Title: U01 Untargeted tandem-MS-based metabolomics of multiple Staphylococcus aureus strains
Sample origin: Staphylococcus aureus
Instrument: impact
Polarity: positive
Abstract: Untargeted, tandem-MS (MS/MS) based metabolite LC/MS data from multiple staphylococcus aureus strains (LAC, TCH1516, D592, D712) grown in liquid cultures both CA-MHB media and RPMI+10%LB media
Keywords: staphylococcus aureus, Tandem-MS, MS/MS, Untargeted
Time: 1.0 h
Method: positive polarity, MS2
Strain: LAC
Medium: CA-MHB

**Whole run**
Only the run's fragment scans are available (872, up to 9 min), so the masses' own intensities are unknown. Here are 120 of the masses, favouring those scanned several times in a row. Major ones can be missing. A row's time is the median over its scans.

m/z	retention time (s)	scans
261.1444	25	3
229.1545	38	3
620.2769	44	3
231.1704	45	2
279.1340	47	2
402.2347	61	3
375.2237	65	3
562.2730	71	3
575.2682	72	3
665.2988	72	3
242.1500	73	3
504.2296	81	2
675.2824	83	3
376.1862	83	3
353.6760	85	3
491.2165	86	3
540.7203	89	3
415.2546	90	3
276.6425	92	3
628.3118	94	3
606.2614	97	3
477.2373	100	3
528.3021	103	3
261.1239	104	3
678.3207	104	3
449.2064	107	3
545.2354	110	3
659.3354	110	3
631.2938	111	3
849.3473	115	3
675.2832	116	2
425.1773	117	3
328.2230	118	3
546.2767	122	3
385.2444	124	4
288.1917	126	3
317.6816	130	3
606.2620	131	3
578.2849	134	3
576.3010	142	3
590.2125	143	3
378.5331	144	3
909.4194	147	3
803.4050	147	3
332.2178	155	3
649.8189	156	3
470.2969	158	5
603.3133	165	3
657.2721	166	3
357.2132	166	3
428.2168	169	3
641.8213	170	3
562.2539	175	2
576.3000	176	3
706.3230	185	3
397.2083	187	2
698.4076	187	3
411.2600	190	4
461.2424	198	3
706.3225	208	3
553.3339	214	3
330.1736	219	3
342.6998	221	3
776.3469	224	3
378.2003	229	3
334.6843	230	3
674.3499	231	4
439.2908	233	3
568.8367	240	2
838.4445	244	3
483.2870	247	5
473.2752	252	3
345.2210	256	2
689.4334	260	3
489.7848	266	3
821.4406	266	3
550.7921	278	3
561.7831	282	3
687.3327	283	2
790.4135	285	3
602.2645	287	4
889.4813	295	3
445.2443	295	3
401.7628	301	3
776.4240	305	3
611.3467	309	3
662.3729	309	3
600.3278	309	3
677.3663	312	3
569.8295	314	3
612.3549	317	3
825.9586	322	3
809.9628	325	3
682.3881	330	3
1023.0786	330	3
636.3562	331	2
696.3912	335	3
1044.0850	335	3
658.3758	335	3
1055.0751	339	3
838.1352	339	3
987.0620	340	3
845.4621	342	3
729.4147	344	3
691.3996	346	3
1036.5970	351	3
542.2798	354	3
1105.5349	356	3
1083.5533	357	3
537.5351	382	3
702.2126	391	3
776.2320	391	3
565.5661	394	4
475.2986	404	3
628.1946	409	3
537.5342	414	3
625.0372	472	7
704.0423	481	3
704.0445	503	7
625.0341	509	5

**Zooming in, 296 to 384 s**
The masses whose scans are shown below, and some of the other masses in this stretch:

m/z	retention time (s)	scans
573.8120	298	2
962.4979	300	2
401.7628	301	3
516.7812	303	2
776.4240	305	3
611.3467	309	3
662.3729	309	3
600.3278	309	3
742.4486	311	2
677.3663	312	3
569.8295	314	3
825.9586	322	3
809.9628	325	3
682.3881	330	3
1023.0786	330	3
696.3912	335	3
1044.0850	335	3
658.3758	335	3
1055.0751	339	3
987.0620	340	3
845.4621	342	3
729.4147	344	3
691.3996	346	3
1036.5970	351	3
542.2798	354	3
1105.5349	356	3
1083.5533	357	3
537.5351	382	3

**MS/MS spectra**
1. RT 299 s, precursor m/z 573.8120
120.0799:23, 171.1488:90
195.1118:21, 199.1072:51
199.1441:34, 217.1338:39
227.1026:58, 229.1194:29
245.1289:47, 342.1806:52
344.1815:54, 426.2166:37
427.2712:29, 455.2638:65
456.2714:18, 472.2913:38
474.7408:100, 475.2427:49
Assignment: No confident formula. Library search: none.

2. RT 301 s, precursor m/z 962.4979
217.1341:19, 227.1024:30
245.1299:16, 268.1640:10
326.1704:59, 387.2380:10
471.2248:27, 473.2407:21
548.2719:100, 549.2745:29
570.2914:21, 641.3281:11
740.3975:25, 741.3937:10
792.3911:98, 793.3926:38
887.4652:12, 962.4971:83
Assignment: C48H68N9O12+; most likely C48H67N9O12 as [M+H]+. No structure assigned. Class: Carboxylic acids and derivatives.
Structure candidates for C48H67N9O12 [M+H]+, most likely first: 14% CC(NC(=O)C(N)C(C)C)C(=O)N1CCCC1C(=O)NC(Cc1ccccc1)C(=O)N1CCCC1C(=O)NC(CCC(=O)O)C(=O)NC(C(=O)NC(Cc1ccccc1)C(=O)NCC(=O)O)C(C)C (in silico); 86% none of these
Peaks: 962.4971: C48H68N9O12+ (precursor); 887.4652: C46H63N8O10+; 268.1640: C13H22N3O3+; 217.1341: C13H17N2O+

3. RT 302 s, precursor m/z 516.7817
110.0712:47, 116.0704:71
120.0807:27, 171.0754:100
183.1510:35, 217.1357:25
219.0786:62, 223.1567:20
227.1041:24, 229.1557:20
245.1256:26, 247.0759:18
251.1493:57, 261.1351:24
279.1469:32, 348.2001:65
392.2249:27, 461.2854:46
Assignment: Low-mass fragments fit 120.0807 C8H10N+, 116.0704 C5H10NO2+. No confident formula. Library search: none.

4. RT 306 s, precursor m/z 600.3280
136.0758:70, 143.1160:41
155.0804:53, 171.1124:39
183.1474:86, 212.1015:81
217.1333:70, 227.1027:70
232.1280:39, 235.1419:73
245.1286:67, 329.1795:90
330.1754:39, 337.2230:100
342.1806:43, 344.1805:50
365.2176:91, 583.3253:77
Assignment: No confident formula. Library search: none.

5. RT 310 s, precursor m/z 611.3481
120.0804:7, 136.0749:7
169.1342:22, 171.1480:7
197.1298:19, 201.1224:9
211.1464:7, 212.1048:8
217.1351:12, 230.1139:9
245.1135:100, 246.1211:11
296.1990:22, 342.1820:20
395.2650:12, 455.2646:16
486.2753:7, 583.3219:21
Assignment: Low-mass fragments fit 169.1342 C9H17N2O+, 120.0804 C8H10N+. No confident formula. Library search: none.

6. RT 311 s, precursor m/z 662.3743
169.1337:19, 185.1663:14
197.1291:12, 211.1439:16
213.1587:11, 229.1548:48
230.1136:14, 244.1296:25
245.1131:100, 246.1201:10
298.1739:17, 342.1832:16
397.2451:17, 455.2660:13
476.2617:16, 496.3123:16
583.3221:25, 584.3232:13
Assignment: Losses from the precursor: C6H6 to 584.3232. Low-mass fragments fit 169.1337 C9H17N2O+. No confident formula. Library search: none.

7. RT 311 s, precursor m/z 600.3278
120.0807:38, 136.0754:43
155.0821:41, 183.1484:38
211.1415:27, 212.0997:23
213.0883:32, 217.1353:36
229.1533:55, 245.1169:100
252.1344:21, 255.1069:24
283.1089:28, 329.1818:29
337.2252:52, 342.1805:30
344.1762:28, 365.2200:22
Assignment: Low-mass fragments fit 120.0807 C8H10N+. No confident formula. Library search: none.

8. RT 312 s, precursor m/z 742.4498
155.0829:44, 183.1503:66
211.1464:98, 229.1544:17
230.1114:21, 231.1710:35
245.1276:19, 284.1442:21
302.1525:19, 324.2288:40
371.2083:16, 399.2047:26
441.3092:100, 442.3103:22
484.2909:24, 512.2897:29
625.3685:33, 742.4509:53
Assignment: Tentatively CCC(C)C(NC(=O)C(NC(=O)C1CCCN1C(=O)C(Cc1ccccc1)NC(=O)C1CCCN1C(=O)CN)C(C)CC)C(=O)NC(C(=O)O)C(C)C or a related isomer (C38H59N7O8, [M+H]+). Class: Polypeptides.
Structure candidates for C38H59N7O8 [M+H]+, most likely first: 42% CCC(C)C(NC(=O)C(NC(=O)C1CCCN1C(=O)C(Cc1ccccc1)NC(=O)C1CCCN1C(=O)CN)C(C)CC)C(=O)NC(C(=O)O)C(C)C; 12% CCC(C)C(NC(=O)C1CCCN1C(=O)C(Cc1ccccc1)NC(=O)C1CCCN1C(=O)CN)C(=O)NC(CC(C)C)C(=O)NC(C(=O)O)C(C)C; 46% none of these
Peaks: 742.4509: C38H60N7O8+ (precursor); 512.2897: C25H42N3O8+; 399.2047: C26H27N2O2+; 245.1276: C14H17N2O2+; 231.1710: C11H23N2O3+; 230.1114: C9H16N3O4+; 229.1544: C11H21N2O3+; 211.1464: C16H19+

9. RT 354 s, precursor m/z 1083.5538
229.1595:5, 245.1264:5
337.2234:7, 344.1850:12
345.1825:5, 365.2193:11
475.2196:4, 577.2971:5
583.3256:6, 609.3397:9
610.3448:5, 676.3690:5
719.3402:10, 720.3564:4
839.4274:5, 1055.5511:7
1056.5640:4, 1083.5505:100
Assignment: Losses from the precursor: CO to 1055.5511. No confident formula. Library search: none.

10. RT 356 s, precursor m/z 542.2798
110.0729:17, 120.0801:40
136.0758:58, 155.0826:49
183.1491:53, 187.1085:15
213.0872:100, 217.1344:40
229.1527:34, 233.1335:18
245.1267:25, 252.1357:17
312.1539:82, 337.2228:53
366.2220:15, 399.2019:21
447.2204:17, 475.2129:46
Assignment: Low-mass fragments fit 136.0758 C8H10NO+, 120.0801 C8H10N+. No confident formula. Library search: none.

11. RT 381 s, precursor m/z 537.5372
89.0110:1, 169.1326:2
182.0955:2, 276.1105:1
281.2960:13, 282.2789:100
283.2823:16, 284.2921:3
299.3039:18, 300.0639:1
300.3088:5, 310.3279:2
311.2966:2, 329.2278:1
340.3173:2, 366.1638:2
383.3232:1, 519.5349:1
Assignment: Tentatively N-[2-(hexadecanoylamino)ethyl]hexadecanamide, CCCCCCCCCCCCCCCC(=O)NCCNC(=O)CCCCCCCCCCCCCCC or a related isomer (C34H68N2O2, [M+H]+). Class: Fatty Acyls.
Peaks: 299.3039: C18H39N2O+; 282.2789: C18H36NO+; 281.2960: C18H37N2+

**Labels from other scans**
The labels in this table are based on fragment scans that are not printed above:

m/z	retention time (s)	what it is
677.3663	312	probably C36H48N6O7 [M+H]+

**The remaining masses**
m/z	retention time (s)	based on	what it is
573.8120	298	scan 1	not assigned
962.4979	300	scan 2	probably C48H67N9O12 [M+H]+
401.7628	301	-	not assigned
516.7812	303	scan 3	not assigned
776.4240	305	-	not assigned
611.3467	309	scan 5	not assigned
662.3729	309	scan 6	not assigned
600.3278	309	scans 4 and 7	not assigned
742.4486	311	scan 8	tentatively CCC(C)C(NC(=O)C(NC(=O)C1CCCN1C(=O)C(Cc1ccccc1)NC(=O)C1CCCN1C(=O)CN)C(C)CC)C(=O)NC(C(=O)O)C(C)C or an isomer, C38H59N7O8 [M+H]+
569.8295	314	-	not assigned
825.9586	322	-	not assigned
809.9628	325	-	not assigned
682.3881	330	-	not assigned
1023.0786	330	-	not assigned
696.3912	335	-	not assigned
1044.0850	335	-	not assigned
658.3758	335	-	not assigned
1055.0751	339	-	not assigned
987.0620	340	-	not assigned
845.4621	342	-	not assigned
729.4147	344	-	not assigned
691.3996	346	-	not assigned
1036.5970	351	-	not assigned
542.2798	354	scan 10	not assigned
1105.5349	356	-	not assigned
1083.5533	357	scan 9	not assigned
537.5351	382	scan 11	tentatively N-[2-(hexadecanoylamino)ethyl]hexadecanamide or an isomer, C34H68N2O2 [M+H]+, usually a lab contaminant